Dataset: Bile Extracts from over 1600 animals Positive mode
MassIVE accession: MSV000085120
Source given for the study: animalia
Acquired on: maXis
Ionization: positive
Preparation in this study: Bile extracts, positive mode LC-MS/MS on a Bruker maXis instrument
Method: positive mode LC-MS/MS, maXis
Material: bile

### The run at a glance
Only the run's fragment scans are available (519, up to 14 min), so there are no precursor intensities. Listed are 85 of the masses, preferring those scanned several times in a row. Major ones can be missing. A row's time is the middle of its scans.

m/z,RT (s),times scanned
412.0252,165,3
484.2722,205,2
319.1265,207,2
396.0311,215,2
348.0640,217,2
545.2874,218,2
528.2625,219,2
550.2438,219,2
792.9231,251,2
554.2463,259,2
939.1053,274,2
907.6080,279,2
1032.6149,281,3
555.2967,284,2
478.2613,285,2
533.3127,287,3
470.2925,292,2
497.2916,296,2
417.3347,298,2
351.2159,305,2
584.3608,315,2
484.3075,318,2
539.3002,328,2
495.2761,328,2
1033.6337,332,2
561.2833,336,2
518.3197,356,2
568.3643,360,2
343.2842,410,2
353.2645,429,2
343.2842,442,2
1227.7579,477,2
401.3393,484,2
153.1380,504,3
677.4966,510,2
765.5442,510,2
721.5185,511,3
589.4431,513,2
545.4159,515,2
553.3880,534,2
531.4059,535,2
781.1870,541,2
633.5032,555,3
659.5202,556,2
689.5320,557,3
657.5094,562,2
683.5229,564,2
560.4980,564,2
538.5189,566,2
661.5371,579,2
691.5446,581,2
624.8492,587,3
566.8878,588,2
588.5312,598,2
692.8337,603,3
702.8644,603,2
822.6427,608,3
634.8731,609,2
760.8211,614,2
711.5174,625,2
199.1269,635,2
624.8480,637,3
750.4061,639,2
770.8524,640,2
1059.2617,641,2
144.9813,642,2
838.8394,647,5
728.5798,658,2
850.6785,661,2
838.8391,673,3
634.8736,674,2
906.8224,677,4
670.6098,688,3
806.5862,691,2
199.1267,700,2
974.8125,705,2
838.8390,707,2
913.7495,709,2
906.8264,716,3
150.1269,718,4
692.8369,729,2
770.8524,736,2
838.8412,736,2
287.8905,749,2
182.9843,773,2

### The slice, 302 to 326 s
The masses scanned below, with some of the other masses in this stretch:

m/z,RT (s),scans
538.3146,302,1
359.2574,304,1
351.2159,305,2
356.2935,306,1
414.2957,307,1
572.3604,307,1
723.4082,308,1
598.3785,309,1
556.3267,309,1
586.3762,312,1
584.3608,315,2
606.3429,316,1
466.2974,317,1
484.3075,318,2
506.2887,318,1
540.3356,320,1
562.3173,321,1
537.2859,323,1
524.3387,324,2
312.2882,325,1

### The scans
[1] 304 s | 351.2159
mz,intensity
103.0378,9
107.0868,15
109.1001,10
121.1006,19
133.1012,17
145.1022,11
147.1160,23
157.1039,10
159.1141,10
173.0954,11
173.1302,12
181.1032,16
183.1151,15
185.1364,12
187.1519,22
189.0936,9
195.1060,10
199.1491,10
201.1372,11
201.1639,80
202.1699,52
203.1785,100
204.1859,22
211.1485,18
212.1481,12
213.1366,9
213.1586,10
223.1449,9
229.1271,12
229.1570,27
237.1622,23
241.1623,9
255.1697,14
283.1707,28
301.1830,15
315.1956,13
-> Best ion formula, uncertain: C20H31O5+.
Peak formulas, by exact mass: 315.1956 C20H27O3+ (loss of 2 H2O); 283.1707 C19H23O2+; 237.1622 C18H21+; 229.1570 C16H21O+ (loss of C4H10O4); 203.1785 C15H23+ (loss of C5H8O5); 201.1639 C15H21+ (loss of C5H10O5); 199.1491 C15H19+ (loss of C5H12O5); 183.1151 C14H15+; 173.0954 C12H13O+ (loss of C8H18O4); 147.1160 C11H15+; 145.1022 C11H13+; 133.1012 C10H13+; 121.1006 C9H13+; 109.1001 C8H13+; 107.0868 C8H11+; 103.0378 C4H7O3+

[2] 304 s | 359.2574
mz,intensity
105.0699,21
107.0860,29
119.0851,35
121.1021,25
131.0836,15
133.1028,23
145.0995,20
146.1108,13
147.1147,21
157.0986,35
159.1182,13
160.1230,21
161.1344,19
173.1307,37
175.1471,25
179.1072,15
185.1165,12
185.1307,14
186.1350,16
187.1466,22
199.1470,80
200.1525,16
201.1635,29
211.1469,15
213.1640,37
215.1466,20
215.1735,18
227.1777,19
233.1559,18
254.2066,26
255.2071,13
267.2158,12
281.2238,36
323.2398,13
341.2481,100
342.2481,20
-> Tentatively Noravicholic acid, CC(CC(=O)O)C1C(O)CC2C3C(O)CC4CC(O)CCC4(C)C3CCC21C (C23H38O5, [M+H-2H2O]+).
Peak formulas, by exact mass: 341.2481 C23H33O2+ (loss of H2O); 323.2398 C23H31O+ (loss of 2 H2O); 281.2238 C21H29+ (loss of C2H6O3); 227.1777 C17H23+ (loss of C6H12O3); 213.1640 C16H21+ (loss of C7H14O3); 211.1469 C16H19+ (loss of C7H16O3); 201.1635 C15H21+ (loss of C8H14O3); 199.1470 C15H19+ (loss of C8H16O3); 187.1466 C14H19+ (loss of C9H16O3); 185.1307 C14H17+ (loss of C9H18O3); 185.1165 C10H17O3+ (loss of C13H18); 179.1072 C11H15O2+ (loss of C12H20O); 175.1471 C13H19+ (loss of C10H16O3); 173.1307 C13H17+ (loss of C10H18O3); 159.1182 C12H15+; 145.0995 C11H13+; 131.0836 C10H11+; 121.1021 C9H13+; 119.0851 C9H11+; 107.0860 C8H11+; 105.0699 C8H9+
Structure candidates for C23H38O5 [M+H-2H2O]+, most likely first: 0.67 Noravicholic acid, CC(CC(=O)O)C1C(O)CC2C3C(O)CC4CC(O)CCC4(C)C3CCC21C; 0.05 Norcholic acid, CC(CC(=O)O)C1CCC2C3C(O)CC4CC(O)CCC4(C)C3CC(O)C12C; 0.28 not listed

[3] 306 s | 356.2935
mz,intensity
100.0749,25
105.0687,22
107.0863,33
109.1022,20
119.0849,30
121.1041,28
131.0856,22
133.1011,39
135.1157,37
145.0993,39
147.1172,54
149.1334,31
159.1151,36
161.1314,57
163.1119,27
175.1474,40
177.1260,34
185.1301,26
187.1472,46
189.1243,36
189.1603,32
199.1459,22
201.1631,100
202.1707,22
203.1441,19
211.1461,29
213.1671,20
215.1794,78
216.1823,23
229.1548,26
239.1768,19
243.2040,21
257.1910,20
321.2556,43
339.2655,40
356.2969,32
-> Best ion formula, uncertain: C24H38NO+.
Peak formulas, by exact mass: 356.2969 C24H38NO+ precursor; 339.2655 C24H35O+ (loss of NH3); 321.2556 C24H33+ (loss of H2O + NH3); 257.1910 C18H25O+ (loss of C6H13N); 239.1768 C18H23+ (loss of C6H15NO); 215.1794 C16H23+ (loss of C8H15NO); 211.1461 C16H19+ (loss of C8H19NO); 203.1441 C14H19O+ (loss of C10H19N); 201.1631 C15H21+ (loss of C9H17NO); 199.1459 C15H19+ (loss of C9H19NO); 187.1472 C14H19+ (loss of C10H19NO); 185.1301 C14H17+ (loss of C10H21NO); 177.1260 C12H17O+ (loss of C12H21N); 175.1474 C13H19+ (loss of C11H19NO); 163.1119 C11H15O+ (loss of C13H23N); 161.1314 C12H17+ (loss of C12H21NO); 159.1151 C12H15+ (loss of C12H23NO); 149.1334 C11H17+; 147.1172 C11H15+; 145.0993 C11H13+; 135.1157 C10H15+; 133.1011 C10H13+; 131.0856 C10H11+; 119.0849 C9H11+; 109.1022 C8H13+; 107.0863 C8H11+; 105.0687 C8H9+; 100.0749 C5H10NO+
Structure candidates for C24H41NO3 [M+H-2H2O]+, most likely first: 0.23 CC(CCC(N)=O)C1CCC2C3C(O)CC4CC(O)CCC4(C)C3CCC12C; 0.07 CC(CCC(N)=O)C1CCC2C3CC(O)C4CC(O)CCC4(C)C3CCC12C (in silico); 0.70 not listed

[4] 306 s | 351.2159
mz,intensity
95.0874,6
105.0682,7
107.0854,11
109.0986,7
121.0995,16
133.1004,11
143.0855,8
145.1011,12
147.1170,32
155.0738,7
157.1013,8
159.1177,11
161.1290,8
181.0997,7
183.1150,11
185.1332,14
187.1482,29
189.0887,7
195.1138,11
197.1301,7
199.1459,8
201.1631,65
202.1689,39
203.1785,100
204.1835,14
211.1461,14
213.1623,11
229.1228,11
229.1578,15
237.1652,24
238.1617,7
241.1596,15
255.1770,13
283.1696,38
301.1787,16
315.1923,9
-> Best ion formula, uncertain: C20H31O5+.
Peak formulas, by exact mass: 315.1923 C20H27O3+ (loss of 2 H2O); 301.1787 C19H25O3+; 283.1696 C19H23O2+; 241.1596 C17H21O+; 237.1652 C18H21+; 229.1578 C16H21O+ (loss of C4H10O4); 213.1623 C16H21+ (loss of C4H10O5); 203.1785 C15H23+ (loss of C5H8O5); 201.1631 C15H21+ (loss of C5H10O5); 199.1459 C15H19+ (loss of C5H12O5); 189.0887 C12H13O2+ (loss of C8H18O3); 187.1482 C14H19+ (loss of C6H12O5); 185.1332 C14H17+ (loss of C6H14O5); 183.1150 C14H15+; 181.0997 C14H13+; 159.1177 C12H15+ (loss of C8H16O5); 157.1013 C12H13+ (loss of C8H18O5); 147.1170 C11H15+; 145.1011 C11H13+; 143.0855 C11H11+; 133.1004 C10H13+; 121.0995 C9H13+; 107.0854 C8H11+; 105.0682 C8H9+

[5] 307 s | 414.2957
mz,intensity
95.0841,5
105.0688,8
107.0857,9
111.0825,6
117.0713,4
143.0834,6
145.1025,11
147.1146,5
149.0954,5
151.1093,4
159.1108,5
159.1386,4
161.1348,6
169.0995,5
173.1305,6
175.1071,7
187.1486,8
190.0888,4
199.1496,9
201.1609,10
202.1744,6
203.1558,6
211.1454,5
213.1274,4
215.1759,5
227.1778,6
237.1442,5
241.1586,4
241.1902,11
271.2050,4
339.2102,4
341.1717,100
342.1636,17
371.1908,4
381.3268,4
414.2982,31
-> Composition C26H40NO3+; not identified further. This scan alone may not settle the call. Some main peaks are unassigned, so the spectrum may be mixed.

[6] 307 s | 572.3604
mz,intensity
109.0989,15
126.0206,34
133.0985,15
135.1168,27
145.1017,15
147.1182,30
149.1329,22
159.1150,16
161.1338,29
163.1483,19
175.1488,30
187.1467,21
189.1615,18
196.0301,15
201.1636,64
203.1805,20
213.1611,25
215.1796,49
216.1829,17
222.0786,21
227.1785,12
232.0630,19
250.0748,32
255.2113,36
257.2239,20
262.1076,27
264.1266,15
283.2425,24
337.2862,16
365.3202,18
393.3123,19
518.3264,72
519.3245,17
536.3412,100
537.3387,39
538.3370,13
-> Likely formula C30H53NO7S ([M+H]+, ion C30H54NO7S+). Class: Steroids and steroid derivatives. This scan alone may not settle the call.
Peak formulas, by exact mass: 536.3412 C30H50NO5S+ (loss of 2 H2O); 518.3264 C30H48NO4S+ (loss of 3 H2O); 393.3123 C28H41O+; 264.1266 C11H22NO4S+; 257.2239 C19H29+; 250.0748 C9H16NO5S+; 232.0630 C9H14NO4S+; 227.1785 C17H23+; 222.0786 C8H16NO4S+; 215.1796 C16H23+; 213.1611 C16H21+; 201.1636 C15H21+; 189.1615 C14H21+; 187.1467 C14H19+; 175.1488 C13H19+; 163.1483 C12H19+; 159.1150 C12H15+; 149.1329 C11H17+; 145.1017 C11H13+; 135.1168 C10H15+; 126.0206 C2H8NO3S+
Structure candidates for C30H53NO7S [M+H]+, most likely first: 0.09 CC(CCC(C)C1CCC2C3C(O)CC4CC(O)CCC4(C)C3CC(O)C12C)C(C)C(=O)NCCS(=O)(=O)O (in silico); 0.03 CC(C)C(CCC(C)C1CCC2C3C(O)CC4CC(O)CCC4(C)C3CC(O)C12C)C(=O)NCCS(=O)(=O)O (in silico); 0.88 not listed

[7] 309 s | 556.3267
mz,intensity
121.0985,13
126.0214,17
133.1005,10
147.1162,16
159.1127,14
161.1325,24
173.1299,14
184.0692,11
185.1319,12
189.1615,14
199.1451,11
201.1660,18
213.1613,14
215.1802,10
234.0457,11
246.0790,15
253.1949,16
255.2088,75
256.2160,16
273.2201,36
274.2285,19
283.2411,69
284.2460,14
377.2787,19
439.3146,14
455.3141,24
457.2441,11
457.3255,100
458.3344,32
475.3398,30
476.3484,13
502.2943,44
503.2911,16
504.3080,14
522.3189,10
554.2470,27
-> Likely formula C29H49NO7S ([M+H]+, ion C29H50NO7S+). Class: Steroids and steroid derivatives. This scan alone may not settle the call.
Peak formulas, by exact mass: 502.2943 C29H44NO4S+ (loss of 3 H2O); 475.3398 C29H47O5+ (loss of H3NO2S); 457.3255 C29H45O4+; 457.2441 C27H37O4S+; 283.2411 C21H31+; 273.2201 C19H29O+; 255.2088 C19H27+; 253.1949 C19H25+; 246.0790 C10H16NO4S+; 213.1613 C16H21+; 201.1660 C12H25S+; 189.1615 C14H21+; 185.1319 C14H17+; 161.1325 C12H17+; 147.1162 C11H15+; 133.1005 C10H13+; 126.0214 C2H8NO3S+
Structure candidates for C29H49NO7S [M+H]+, most likely first: 0.18 CC(C(=O)CCC(C)C1CCC2C3C(O)CC4CC(O)CCC4(C)C3CCC12C)C(=O)NCCS(=O)(=O)O (in silico); 0.82 not listed

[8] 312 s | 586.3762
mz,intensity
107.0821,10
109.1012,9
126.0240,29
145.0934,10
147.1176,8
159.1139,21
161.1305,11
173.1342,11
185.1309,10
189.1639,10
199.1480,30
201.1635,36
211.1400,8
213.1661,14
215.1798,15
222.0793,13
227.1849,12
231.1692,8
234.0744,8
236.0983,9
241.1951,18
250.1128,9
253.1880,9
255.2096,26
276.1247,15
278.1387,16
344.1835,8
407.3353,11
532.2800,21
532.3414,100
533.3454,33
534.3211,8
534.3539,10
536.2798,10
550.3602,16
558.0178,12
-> Mass differences fit 2 H2O to 550.3602, 3 H2O to 532.3414.

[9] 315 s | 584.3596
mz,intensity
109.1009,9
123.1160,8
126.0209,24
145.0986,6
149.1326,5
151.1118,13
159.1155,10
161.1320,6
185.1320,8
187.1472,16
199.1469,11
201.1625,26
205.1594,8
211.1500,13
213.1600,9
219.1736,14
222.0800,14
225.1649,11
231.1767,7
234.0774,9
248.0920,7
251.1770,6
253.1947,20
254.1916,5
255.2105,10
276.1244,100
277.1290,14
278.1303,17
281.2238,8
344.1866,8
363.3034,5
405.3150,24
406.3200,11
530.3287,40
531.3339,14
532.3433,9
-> Likely formula C31H53NO7S ([M+H]+, ion C31H54NO7S+). Class: Steroids and steroid derivatives.
Peak formulas, by exact mass: 530.3287 C31H48NO4S+ (loss of 3 H2O); 363.3034 C24H43S+; 344.1866 C17H30NO4S+; 281.2238 C21H29+; 255.2105 C19H27+; 253.1947 C19H25+; 251.1770 C19H23+; 231.1767 C13H27OS+; 222.0800 C8H16NO4S+; 219.1736 C15H23O+; 201.1625 C15H21+; 199.1469 C15H19+; 187.1472 C14H19+; 185.1320 C14H17+; 161.1320 C12H17+; 159.1155 C12H15+; 151.1118 C10H15O+; 149.1326 C11H17+; 126.0209 C2H8NO3S+; 123.1160 C9H15+; 109.1009 C8H13+

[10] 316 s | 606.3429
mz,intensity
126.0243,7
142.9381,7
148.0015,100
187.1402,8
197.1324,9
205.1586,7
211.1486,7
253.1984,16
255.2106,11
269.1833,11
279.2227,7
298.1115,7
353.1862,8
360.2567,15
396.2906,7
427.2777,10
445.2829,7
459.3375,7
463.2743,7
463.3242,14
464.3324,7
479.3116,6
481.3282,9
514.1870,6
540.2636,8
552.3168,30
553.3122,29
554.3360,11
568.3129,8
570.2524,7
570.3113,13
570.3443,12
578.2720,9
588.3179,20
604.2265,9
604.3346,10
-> Appears at about the same time as scan 9, and the two masses fit one molecule, C31H53NO7S, as [M+H]+ there and [M+Na]+ here. The ion is then C31H53NNaO7S+.
Peak formulas, by exact mass: 427.2777 C25H40NaO4+ (loss of C6H13NO3S); 298.1115 C14H20NO4S+; 205.1586 C14H21O+

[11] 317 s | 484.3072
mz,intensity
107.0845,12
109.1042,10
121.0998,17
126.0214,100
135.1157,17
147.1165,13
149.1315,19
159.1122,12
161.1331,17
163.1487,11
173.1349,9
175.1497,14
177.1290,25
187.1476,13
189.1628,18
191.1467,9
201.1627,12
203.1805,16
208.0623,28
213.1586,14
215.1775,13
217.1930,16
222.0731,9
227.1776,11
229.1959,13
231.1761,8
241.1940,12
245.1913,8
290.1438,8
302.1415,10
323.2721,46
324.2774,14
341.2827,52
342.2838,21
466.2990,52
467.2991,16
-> Neutral formula C26H45NO5S ([M+H]+); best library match Taurolithocholic acid, SMILES CC(CCC(=O)NCCS(=O)(=O)O)C1CCC2C3CCC4CC(O)CCC4(C)C3CCC12C.
Peak formulas, by exact mass: 466.2990 C26H44NO4S+ (loss of H2O); 341.2827 C24H37O+; 323.2721 C24H35+; 302.1415 C14H24NO4S+ (loss of C12H22O); 290.1438 C13H24NO4S+ (loss of C13H22O); 241.1940 C18H25+; 227.1776 C17H23+; 217.1930 C16H25+; 215.1775 C16H23+; 201.1627 C15H21+; 191.1467 C10H23OS+; 189.1628 C14H21+; 187.1476 C14H19+; 173.1349 C10H21S+; 163.1487 C12H19+; 161.1331 C12H17+; 149.1315 C11H17+; 147.1165 C11H15+; 135.1157 C10H15+; 126.0214 C2H8NO3S+; 121.0998 C9H13+; 107.0845 C8H11+

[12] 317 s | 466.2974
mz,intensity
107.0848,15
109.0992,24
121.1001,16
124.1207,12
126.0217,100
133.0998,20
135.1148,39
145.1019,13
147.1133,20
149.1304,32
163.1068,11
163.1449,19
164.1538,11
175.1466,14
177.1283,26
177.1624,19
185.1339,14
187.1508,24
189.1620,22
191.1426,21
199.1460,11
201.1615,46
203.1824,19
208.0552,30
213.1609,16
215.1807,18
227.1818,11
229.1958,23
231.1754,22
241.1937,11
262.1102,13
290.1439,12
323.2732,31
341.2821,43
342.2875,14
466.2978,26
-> Elutes with scan 11, and the two masses fit one molecule, C26H45NO5S, as [M+H]+ there and [M+H-H2O]+ here. So this ion is probably C26H44NO4S+.
Peak formulas, by exact mass: 466.2978 C26H44NO4S+ precursor; 341.2821 C24H37O+ (loss of C2H7NO3S); 290.1439 C13H24NO4S+ (loss of C13H20); 262.1102 C11H20NO4S+; 241.1937 C18H25+; 227.1818 C14H27S+; 203.1824 C12H27S+; 201.1615 C15H21+; 199.1460 C15H19+; 191.1426 C13H19O+; 189.1620 C14H21+; 187.1508 C11H23S+; 177.1624 C13H21+; 177.1283 C12H17O+; 175.1466 C13H19+; 145.1019 C11H13+; 133.0998 C10H13+; 126.0217 C2H8NO3S+; 121.1001 C9H13+; 109.0992 C8H13+; 107.0848 C8H11+

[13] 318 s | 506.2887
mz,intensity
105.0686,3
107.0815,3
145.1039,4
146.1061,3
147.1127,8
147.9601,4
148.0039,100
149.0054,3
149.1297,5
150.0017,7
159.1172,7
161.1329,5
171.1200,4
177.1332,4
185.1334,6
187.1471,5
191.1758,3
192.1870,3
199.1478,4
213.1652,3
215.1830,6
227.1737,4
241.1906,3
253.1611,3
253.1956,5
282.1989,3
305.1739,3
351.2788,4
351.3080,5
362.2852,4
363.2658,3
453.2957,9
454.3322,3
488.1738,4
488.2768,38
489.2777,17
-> Comes out with scan 11, and the two masses fit one molecule, C26H45NO5S, as [M+H]+ there and [M+Na]+ here. Likely Taurolithocholic acid, CC(CCC(=O)NCCS(=O)(=O)O)C1CCC2C3CCC4CC(O)CCC4(C)C3CCC12C or a close isomer (C26H45NO5S, [M+Na]+).
Peak formulas, by exact mass: 488.2768 C26H43NNaO4S+ (loss of H2O); 215.1830 C13H27S+; 185.1334 C14H17+; 161.1329 C12H17+; 159.1172 C12H15+; 150.0017 C7H4NOS+; 145.1039 C8H17S+
Structure candidates for C26H45NO5S [M+Na]+, most likely first: 0.06 Taurolithocholic acid, CC(CCC(=O)NCCS(=O)(=O)O)C1CCC2C3CCC4CC(O)CCC4(C)C3CCC12C; 0.06 CC(CCC(=O)NCCS(=O)(=O)O)C1CCC2C3C(O)CC4CCCCC4(C)C3CCC12C; 0.88 not listed

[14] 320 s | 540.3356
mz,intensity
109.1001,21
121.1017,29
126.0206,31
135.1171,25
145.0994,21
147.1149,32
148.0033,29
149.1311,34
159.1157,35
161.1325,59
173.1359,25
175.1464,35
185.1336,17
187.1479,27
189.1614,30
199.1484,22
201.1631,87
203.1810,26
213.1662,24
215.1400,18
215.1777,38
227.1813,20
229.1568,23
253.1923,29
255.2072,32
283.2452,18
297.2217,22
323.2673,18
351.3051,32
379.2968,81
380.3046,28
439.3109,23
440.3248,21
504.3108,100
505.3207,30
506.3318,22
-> Composition C29H50NO6S+; not identified further.
Peak formulas, by exact mass: 504.3108 C29H46NO4S+ (loss of 2 H2O); 379.2968 C27H39O+; 283.2452 C18H35S+; 253.1923 C19H25+; 229.1568 C16H21O+; 215.1777 C16H23+; 213.1662 C13H25S+; 201.1631 C15H21+; 199.1484 C15H19+; 189.1614 C14H21+; 187.1479 C14H19+; 175.1464 C13H19+; 173.1359 C10H21S+; 161.1325 C12H17+; 159.1157 C12H15+; 149.1311 C11H17+; 147.1149 C11H15+; 145.0994 C11H13+; 135.1171 C10H15+; 126.0206 C2H8NO3S+; 121.1017 C9H13+; 109.1001 C8H13+

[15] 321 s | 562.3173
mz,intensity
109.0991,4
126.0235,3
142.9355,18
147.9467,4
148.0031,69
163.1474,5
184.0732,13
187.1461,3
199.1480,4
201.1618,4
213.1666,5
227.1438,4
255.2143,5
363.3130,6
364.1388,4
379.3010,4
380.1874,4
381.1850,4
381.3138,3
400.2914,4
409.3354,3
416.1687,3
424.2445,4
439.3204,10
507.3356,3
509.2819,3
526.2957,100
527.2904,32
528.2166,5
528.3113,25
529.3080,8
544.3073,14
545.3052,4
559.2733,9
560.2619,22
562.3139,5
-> Best ion formula, uncertain: C29H49NNaO6S+. This ion alone may not settle the call.
Peak formulas, by exact mass: 562.3139 C29H49NNaO6S+ precursor; 544.3073 C29H47NNaO5S+ (loss of H2O); 400.2914 C22H42NO3S+ (loss of C7H7NaO3); 255.2143 C16H31S+; 213.1666 C13H25S+; 163.1474 C12H19+

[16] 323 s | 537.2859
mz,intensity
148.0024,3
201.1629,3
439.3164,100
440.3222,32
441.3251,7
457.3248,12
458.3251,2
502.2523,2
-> Likely formula C27H46O7S ([M+Na]+, ion C27H46NaO7S+). Class: Steroids and steroid derivatives.
Peak formulas, by exact mass: 457.3248 C27H46NaO4+ (loss of SO3); 439.3164 C27H44NaO3+ (loss of H2O4S)

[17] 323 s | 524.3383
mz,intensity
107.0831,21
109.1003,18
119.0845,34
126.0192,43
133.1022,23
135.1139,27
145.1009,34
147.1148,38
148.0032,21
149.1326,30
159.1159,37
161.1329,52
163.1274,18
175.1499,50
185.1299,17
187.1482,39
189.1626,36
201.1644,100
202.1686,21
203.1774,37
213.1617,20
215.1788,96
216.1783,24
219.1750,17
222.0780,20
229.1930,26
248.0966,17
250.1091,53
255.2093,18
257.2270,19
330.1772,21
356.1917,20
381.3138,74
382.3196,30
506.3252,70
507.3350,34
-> [M+H-H2O]+ of C29H51NO6S; a weak lead is 3alpha,7alpha-dihydroxy-5beta-cholestan-26-oyl taurine, CC(CCCC(C)C1CCC2C3C(O)CC4CC(O)CCC4(C)C3CCC12C)C(=O)NCCS(=O)(=O)O or something close to it. Class: Steroids and steroid derivatives.
Peak formulas, by exact mass: 506.3252 C29H48NO4S+ (loss of H2O); 356.1917 C18H30NO4S+ (loss of C11H20O); 255.2093 C19H27+; 248.0966 C10H18NO4S+; 229.1930 C17H25+; 216.1783 C12H26NS+; 215.1788 C16H23+; 213.1617 C16H21+; 203.1774 C15H23+; 201.1644 C15H21+; 189.1626 C14H21+; 187.1482 C14H19+; 175.1499 C10H23S+; 161.1329 C12H17+; 159.1159 C12H15+; 149.1326 C11H17+; 147.1148 C11H15+; 145.1009 C11H13+; 133.1022 C10H13+; 126.0192 C5H4NO3+; 119.0845 C9H11+; 109.1003 C8H13+
Structure candidates for C29H51NO6S [M+H-H2O]+, most likely first: 0.41 3alpha,7alpha-dihydroxy-5beta-cholestan-26-oyl taurine, CC(CCCC(C)C1CCC2C3C(O)CC4CC(O)CCC4(C)C3CCC12C)C(=O)NCCS(=O)(=O)O; 0.59 not listed

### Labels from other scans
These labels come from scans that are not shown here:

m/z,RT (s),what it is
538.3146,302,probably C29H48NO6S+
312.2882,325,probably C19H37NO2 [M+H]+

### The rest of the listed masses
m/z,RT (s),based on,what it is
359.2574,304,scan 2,"tentatively Noravicholic acid, C23H38O5 [M+H-2H2O]+"
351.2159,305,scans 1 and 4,tentatively C20H31O5+
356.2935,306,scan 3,tentatively C24H38NO+
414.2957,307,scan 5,probably C26H40NO3+ (the spectrum may be mixed)
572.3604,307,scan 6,probably C30H53NO7S [M+H]+
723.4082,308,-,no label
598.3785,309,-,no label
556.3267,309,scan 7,probably C29H49NO7S [M+H]+
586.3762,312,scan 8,no label
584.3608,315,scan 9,probably C31H53NO7S [M+H]+
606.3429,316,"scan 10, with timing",probably [M+Na]+ of the molecule that gives 584.3608 (C31H53NO7S)
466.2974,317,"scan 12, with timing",probably [M+H-H2O]+ of the molecule that gives 484.3075 (putatively Taurolithocholic acid)
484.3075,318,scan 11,"putatively Taurolithocholic acid, C26H45NO5S [M+H]+"
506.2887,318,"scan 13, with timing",probably [M+Na]+ of the molecule that gives 484.3075 (putatively Taurolithocholic acid)
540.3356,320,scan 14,C29H50NO6S+
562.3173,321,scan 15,tentatively C29H49NNaO6S+
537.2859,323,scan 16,probably C27H46O7S [M+Na]+
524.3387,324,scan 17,"tentatively 3alpha,7alpha-dihydroxy-5beta-cholestan-26-oyl taurine or an isomer, C29H51NO6S [M+H-H2O]+"

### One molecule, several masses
- At 315 s, 2 masses probably come from one molecule, C31H53NO7S: 584.3608 [M+H]+ and 606.3429 [M+Na]+.
- At 318 s, 3 masses probably come from one molecule, putatively Taurolithocholic acid (C26H45NO5S): 484.3075 [M+H]+, 506.2887 [M+Na]+ and 466.2974 [M+H-H2O]+.